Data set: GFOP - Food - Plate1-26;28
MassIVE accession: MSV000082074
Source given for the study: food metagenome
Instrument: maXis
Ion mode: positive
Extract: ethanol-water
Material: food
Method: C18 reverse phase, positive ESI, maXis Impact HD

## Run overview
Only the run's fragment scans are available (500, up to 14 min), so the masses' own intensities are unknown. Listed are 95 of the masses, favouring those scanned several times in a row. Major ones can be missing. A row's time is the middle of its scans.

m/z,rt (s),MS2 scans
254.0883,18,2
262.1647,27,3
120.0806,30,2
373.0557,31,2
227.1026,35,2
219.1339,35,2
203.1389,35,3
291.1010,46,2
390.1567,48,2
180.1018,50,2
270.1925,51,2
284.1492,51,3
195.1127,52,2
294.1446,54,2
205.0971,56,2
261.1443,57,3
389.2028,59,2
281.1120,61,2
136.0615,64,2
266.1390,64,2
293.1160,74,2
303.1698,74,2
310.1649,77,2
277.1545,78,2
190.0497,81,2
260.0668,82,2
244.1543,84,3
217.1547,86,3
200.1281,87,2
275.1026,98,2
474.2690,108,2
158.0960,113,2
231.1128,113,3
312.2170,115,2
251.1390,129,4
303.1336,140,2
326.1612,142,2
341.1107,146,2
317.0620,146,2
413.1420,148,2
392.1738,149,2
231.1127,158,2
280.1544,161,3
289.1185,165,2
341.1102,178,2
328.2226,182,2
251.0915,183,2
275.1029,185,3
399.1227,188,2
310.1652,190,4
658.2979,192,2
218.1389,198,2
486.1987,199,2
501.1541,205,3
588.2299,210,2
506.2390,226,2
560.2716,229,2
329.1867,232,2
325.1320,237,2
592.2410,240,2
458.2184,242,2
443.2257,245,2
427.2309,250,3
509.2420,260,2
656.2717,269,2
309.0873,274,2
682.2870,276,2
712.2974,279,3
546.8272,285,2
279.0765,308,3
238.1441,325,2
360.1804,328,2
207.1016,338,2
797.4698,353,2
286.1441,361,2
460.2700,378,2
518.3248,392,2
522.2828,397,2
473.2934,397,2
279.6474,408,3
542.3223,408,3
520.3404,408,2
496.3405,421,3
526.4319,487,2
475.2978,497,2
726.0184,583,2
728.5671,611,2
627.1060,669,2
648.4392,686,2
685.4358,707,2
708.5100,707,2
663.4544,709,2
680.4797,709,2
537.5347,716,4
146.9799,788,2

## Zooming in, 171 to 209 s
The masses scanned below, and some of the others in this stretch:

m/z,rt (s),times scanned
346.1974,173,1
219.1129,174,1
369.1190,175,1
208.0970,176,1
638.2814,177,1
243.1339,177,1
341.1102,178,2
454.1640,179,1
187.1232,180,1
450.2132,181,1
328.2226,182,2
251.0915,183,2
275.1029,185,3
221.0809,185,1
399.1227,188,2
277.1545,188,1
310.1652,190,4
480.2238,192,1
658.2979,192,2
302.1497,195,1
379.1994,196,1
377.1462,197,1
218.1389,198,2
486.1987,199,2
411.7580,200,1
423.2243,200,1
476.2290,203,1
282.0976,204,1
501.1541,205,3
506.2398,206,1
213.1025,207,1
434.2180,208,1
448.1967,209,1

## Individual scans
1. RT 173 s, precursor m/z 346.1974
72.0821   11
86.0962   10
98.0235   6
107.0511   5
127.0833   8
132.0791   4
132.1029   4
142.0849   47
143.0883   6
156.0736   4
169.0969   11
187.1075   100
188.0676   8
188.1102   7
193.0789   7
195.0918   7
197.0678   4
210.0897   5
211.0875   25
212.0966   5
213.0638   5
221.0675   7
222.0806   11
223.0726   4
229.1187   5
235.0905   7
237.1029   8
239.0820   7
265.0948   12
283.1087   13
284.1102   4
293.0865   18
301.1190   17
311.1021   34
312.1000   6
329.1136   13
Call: Ion C15H28N3O6+, likely [M+H]+ of C15H27N3O6; structure open.

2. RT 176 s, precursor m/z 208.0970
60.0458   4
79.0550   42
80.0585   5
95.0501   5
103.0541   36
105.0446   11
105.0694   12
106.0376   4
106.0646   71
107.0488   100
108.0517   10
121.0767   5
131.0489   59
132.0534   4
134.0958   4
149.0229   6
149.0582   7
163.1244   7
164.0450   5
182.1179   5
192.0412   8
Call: [M+H]+ of C11H13NO3, probably 3-acetamido-3-phenylpropanoic acid, CC(=O)NC(CC(=O)O)c1ccccc1. Likely class: Phenylpropanoic acids.
Peaks:
  79.0550 C6H7+
  95.0501 C6H7O+
  103.0541 C8H7+
  105.0694 C8H9+
  106.0646 C7H8N+
  107.0488 C7H7O+
  131.0489 C9H7O+
  149.0229 C8H5O3+
Possible structures for C11H13NO3 [M+H]+ (probability):
  3-acetamido-3-phenylpropanoic acid, CC(=O)NC(CC(=O)O)c1ccccc1 74%
  something else 26%

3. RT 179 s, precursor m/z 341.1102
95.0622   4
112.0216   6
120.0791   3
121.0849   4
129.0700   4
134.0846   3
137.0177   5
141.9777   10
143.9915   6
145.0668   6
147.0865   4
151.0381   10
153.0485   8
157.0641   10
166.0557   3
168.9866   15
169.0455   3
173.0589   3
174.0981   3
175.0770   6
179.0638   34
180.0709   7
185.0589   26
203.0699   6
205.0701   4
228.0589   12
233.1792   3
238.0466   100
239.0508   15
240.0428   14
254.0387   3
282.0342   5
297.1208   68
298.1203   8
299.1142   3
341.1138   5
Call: Tentative formulas, best first: C14H21N4O2S2+ 0.12. Losses from the precursor: CO2 to 297.1208.

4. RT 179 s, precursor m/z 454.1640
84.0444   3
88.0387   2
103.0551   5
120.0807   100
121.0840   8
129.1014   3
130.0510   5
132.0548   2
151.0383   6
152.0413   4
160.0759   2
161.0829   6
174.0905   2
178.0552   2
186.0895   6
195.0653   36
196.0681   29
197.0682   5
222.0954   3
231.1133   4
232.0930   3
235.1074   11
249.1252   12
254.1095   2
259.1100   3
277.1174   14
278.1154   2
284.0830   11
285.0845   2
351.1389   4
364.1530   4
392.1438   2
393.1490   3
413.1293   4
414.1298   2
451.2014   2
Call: Ion C20H28N3O7S+, likely [M+H]+ of C20H27N3O7S; structure open.
Peaks:
  103.0551 C8H7+
  120.0807 C8H10N+
  151.0383 C8H7O3+
  195.0653 C10H11O4+
  231.1133 C13H15N2O2+
  235.1074 C12H15N2O3+
  249.1252 C16H15N3+•
  277.1174 C14H17N2O4+
  284.0830 C12H16N2O4S+•
Possible structures for C20H27N3O7S [M+H]+ (probability):
  C=CC[S+]([O-])CC(NC(=O)C(Cc1ccccc1)NC(=O)CCC(N)C(=O)O)C(=O)O (in silico) 16%
  something else 84%

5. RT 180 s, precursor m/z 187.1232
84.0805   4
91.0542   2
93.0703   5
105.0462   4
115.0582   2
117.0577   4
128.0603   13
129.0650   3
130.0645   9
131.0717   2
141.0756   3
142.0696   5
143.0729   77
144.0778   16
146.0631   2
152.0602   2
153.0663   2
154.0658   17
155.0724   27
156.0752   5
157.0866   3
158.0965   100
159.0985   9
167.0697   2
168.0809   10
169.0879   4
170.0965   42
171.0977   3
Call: Tentatively Tetrahydroharman, CC1NCCc2c1[nH]c1ccccc21 (C12H14N2, [M+H]+).
Peaks:
  93.0703 C7H9+
  130.0645 C9H8N+
  143.0729 C10H9N+•
  155.0724 C11H9N+•
  158.0965 C11H12N+
  170.0965 C12H12N+
Possible structures for C12H14N2 [M+H]+ (probability):
  Tetrahydroharman, CC1NCCc2c1[nH]c1ccccc21 63%
  1-methyl-2,3,4,5-tetrahydro-1H-pyrido[4,3-b]indole, CC1NCCc2[nH]c3ccccc3c21 6%
  something else 31%

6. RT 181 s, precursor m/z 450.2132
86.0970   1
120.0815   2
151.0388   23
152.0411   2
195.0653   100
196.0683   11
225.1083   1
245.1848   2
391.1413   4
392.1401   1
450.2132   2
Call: Ion C23H32NO8+, likely [M]+ of C23H32NO8; structure open. Likely class: Benzene and substituted derivatives.
Peaks:
  151.0388 C8H7O3+
  195.0653 C10H11O4+
  450.2132 C23H32NO8+ (precursor)
Possible structures for C23H32NO8 [M]+ (probability):
  COc1cc(C(O)C(CO)Oc2ccc(C(=O)OCC[N+](C)(C)C)cc2OC)ccc1O (in silico) 20%
  something else 80%

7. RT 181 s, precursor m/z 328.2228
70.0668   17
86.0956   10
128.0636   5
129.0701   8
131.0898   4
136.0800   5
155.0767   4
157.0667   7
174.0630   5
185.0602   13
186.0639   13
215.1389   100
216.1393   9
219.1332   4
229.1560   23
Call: Ion C16H30N3O4+, likely [M+H]+ of C16H29N3O4; structure open. This scan alone may not settle the call.
Peaks:
  86.0956 C5H12N+
  129.0701 C10H9+
  186.0639 C7H10N2O4+•
  215.1389 C10H19N2O3+
  219.1332 C9H19N2O4+
Possible structures for C16H29N3O4 [M+H]+ (probability):
  Leu-Pro-Val, CC(C)CC(N)C(=O)N1CCCC1C(=O)NC(C(=O)O)C(C)C 25%
  Ile-Pro-Val, CCC(C)C(N)C(=O)N1CCCC1C(=O)NC(C(=O)O)C(C)C 20%
  something else 55%

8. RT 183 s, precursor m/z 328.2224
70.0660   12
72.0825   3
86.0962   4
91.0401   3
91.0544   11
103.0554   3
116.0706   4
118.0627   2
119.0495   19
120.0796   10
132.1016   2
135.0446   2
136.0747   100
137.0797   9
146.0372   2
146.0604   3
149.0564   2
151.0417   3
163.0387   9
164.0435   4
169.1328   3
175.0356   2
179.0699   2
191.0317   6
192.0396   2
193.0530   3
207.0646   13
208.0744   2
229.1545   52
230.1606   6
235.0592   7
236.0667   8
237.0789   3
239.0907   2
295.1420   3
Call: Ion C16H30N3O4+, likely [M+H]+ of C16H29N3O4; structure open. This scan alone may not settle the call.
Peaks:
  70.0660 C4H8N+
  91.0544 C7H7+
  116.0706 C5H10NO2+
  119.0495 C8H7O+
  136.0747 C8H10NO+
  163.0387 C9H7O3+
  229.1545 C11H21N2O3+
Possible structures for C16H29N3O4 [M+H]+ (probability):
  Leu-Pro-Val, CC(C)CC(N)C(=O)N1CCCC1C(=O)NC(C(=O)O)C(C)C 22%
  Ile-Pro-Val, CCC(C)C(N)C(=O)N1CCCC1C(=O)NC(C(=O)O)C(C)C 18%
  something else 60%

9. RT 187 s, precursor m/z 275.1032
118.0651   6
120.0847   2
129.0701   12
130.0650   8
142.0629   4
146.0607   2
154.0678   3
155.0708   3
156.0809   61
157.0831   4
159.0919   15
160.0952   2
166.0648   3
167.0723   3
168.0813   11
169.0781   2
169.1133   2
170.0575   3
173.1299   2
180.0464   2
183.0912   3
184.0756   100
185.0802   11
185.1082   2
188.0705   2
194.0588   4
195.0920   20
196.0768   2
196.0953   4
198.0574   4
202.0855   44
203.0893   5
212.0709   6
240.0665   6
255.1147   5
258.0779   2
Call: Tentative formulas, best first: C14H15N2O4+ 0.88. If right, neutral C14H14N2O4, [M+H]+. Under C14H15N2O4+: assigned product ions: 212.0709 C13H10NO2+, 202.0855 C12H12NO2+, 195.0920 C13H11N2+, 184.0756 C12H10NO+, 168.0813 C12H10N+, 159.0919 C10H11N2+, 156.0809 C11H10N+, 130.0650 C9H8N+, 129.0701 C10H9+, 118.0651 C8H8N+.

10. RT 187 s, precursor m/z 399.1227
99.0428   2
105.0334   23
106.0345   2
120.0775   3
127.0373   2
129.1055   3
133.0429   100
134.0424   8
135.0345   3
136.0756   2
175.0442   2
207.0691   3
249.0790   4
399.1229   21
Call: Tentative formulas, best first: C17H23N2O7S+ 0.10.

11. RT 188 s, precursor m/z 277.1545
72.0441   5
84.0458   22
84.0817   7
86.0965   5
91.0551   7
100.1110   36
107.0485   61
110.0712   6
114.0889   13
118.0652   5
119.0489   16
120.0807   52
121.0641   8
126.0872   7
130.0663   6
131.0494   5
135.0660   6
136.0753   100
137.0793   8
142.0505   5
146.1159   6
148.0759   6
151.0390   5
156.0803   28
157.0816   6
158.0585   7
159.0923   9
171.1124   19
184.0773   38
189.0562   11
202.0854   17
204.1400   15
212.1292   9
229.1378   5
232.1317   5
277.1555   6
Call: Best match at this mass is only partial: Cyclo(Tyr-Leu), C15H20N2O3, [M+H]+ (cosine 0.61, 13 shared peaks). Tentative formulas, best first: C15H21N2O3+ 0.56. If right, neutral C15H20N2O3, [M+H]+. Under C15H21N2O3+: fragment formulas: 202.0854 C12H12NO2+, 171.1124 C8H15N2O2+, 159.0923 C10H11N2+, 156.0803 C11H10N+, 151.0390 C8H7O3+, 148.0759 C9H10NO+, 142.0505 C6H8NO3+, 136.0753 C8H10NO+, 131.0494 C9H7O+, 121.0641 C8H9O+, 120.0807 C8H10N+, 119.0489 C8H7O+, 118.0652 C8H8N+, 107.0485 C7H7O+, 91.0551 C7H7+, 86.0965 C5H12N+, 84.0817 C5H10N+, 72.0441 C3H6NO+.

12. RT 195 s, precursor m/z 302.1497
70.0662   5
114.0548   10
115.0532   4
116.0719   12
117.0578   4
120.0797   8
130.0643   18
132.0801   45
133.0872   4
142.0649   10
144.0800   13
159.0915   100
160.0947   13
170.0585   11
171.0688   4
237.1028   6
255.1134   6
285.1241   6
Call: Likely trp-pro, NC(Cc1c[nH]c2ccccc12)C(=O)N1CCCC1C(=O)O or a close isomer (C16H19N3O3, [M+H]+). Likely class: Carboxylic acids and derivatives.
Peaks:
  114.0548 C5H8NO2+
  115.0532 C9H7+
  120.0797 C8H10N+
  130.0643 C9H8N+
  132.0801 C9H10N+
  142.0649 C10H8N+
  144.0800 C10H10N+
  159.0915 C10H11N2+
  237.1028 C15H13N2O+
  255.1134 C15H15N2O2+
  285.1241 C16H17N2O3+

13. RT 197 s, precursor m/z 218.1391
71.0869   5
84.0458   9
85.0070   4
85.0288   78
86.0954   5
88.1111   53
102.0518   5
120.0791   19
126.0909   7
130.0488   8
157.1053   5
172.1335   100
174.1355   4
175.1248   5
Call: Losses from the precursor: CH2O2 to 172.1335. By mass alone: 172.1335 C9H18NO2+, 85.0288 C4H5O2+.

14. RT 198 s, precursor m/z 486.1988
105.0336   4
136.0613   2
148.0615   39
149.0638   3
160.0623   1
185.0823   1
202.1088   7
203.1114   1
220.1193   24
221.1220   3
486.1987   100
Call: Best ion formula, uncertain: C23H28N5O7+.
Peaks:
  105.0336 C7H5O+
  148.0615 C6H6N5+
  202.1088 C10H12N5+
  220.1193 C10H14N5O+
  486.1987 C23H28N5O7+ (precursor)

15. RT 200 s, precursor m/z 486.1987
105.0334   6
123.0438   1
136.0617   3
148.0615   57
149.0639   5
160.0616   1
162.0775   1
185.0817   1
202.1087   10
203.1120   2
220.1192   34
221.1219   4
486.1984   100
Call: Best ion formula, uncertain: C23H28N5O7+.
Peaks:
  105.0334 C7H5O+
  136.0617 C5H6N5+
  148.0615 C6H6N5+
  202.1087 C10H12N5+
  220.1192 C10H14N5O+
  486.1984 C23H28N5O7+ (precursor)

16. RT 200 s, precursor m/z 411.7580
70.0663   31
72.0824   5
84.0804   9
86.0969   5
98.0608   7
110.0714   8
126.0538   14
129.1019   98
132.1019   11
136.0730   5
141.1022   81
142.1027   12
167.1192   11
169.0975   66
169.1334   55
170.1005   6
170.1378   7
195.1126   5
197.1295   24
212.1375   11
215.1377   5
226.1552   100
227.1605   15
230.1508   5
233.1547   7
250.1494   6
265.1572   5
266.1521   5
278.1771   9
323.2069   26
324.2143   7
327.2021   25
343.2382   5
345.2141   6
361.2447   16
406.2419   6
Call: By mass alone: 169.1334 C9H17N2O+, 169.0975 C8H13N2O2+, 141.1022 C7H13N2O+, 132.1019 C6H14NO2+, 110.0714 C5H8N3+, 84.0804 C5H10N+.

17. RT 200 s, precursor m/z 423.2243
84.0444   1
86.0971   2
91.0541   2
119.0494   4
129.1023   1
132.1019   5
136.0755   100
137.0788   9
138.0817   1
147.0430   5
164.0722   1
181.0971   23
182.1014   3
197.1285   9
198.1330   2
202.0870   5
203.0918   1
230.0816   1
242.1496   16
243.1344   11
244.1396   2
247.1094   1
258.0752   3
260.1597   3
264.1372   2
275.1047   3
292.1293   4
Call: Tentatively Tyr-Gln-Leu, CC(C)CC(NC(=O)C(CCC(N)=O)NC(=O)C(N)Cc1ccc(O)cc1)C(=O)O or a related isomer (C20H30N4O6, [M+H]+). Likely class: Carboxylic acids and derivatives.
Peaks:
  119.0494 C8H7O+
  132.1019 C6H14NO2+
  136.0755 C8H10NO+
  181.0971 C9H13N2O2+
  197.1285 C10H17N2O2+
  202.0870 C12H12NO2+
  242.1496 C11H20N3O3+
  243.1344 C11H19N2O4+
  292.1293 C14H18N3O4+
Possible structures for C20H30N4O6 [M+H]+ (probability):
  Tyr-Gln-Leu, CC(C)CC(NC(=O)C(CCC(N)=O)NC(=O)C(N)Cc1ccc(O)cc1)C(=O)O 34%
  Tyr-Gln-Ile, CCC(C)C(NC(=O)C(CCC(N)=O)NC(=O)C(N)Cc1ccc(O)cc1)C(=O)O 11%
  something else 55%

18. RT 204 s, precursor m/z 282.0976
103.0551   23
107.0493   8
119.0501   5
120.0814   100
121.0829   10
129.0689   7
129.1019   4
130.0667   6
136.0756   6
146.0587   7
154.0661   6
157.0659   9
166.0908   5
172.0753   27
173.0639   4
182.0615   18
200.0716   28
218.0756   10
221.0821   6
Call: Ion C13H16NO6+, likely [M+H]+ of C13H15NO6; structure open. This scan alone may not settle the call.
Peaks:
  103.0551 C8H7+
  107.0493 C7H7O+
  120.0814 C8H10N+
  129.0689 C10H9+
  136.0756 C8H10NO+
  172.0753 C11H10NO+
Possible structures for C13H15NO6 [M+H]+ (probability):
  O=C(O)CC(O)C(=O)NC(Cc1ccccc1)C(=O)O (in silico) 14%
  O=C(CC(O)C(=O)O)NC(Cc1ccccc1)C(=O)O (in silico) 6%
  something else 80%

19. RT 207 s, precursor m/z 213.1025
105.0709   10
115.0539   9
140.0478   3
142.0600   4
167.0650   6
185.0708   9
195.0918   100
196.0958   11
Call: Ion C13H13N2O+, likely [M+H]+ of C13H12N2O; structure open. This scan alone may not settle the call.
Peaks:
  115.0539 C9H7+
  185.0708 C11H9N2O+
  195.0918 C13H11N2+
Possible structures for C13H12N2O [M+H]+ (probability):
  Cordysinin C, CC(O)c1nccc2c1[nH]c1ccccc12 21%
  2-(9H-beta-Carbolin-1-yl)ethanol, OCCc1nccc2c1[nH]c1ccccc12 15%
  2-(1H-perimidin-2-yl)ethanol, OCCC1=Nc2cccc3cccc(c23)N1 5%
  1-(1H-perimidin-2-yl)ethanol, CC(O)C1=Nc2cccc3cccc(c23)N1 5%
  something else 54%

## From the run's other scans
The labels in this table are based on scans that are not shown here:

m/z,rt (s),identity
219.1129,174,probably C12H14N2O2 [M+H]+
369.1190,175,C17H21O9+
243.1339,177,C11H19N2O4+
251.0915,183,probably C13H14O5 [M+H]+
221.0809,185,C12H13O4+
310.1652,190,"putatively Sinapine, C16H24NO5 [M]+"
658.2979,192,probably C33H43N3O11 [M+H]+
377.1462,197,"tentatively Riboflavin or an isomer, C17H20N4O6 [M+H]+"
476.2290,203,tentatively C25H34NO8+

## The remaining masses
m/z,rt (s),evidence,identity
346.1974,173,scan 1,probably C15H27N3O6 [M+H]+
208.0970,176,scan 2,"likely 3-acetamido-3-phenylpropanoic acid, C11H13NO3 [M+H]+"
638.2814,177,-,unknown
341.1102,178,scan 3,unknown
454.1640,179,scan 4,probably C20H27N3O7S [M+H]+
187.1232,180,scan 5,"tentatively Tetrahydroharman, C12H14N2 [M+H]+"
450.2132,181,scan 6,probably C23H32NO8 [M]+
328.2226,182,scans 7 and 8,probably C16H29N3O4 [M+H]+
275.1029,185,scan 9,unknown
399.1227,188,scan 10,unknown
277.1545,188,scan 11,unknown
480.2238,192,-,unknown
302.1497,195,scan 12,"likely trp-pro or an isomer, C16H19N3O3 [M+H]+"
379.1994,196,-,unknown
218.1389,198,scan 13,unknown
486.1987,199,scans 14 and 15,tentatively C23H28N5O7+
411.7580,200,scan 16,unknown
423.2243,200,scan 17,"tentatively Tyr-Gln-Leu or an isomer, C20H30N4O6 [M+H]+"
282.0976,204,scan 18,probably C13H15NO6 [M+H]+
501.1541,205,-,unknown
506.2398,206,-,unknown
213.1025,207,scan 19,probably C13H12N2O [M+H]+
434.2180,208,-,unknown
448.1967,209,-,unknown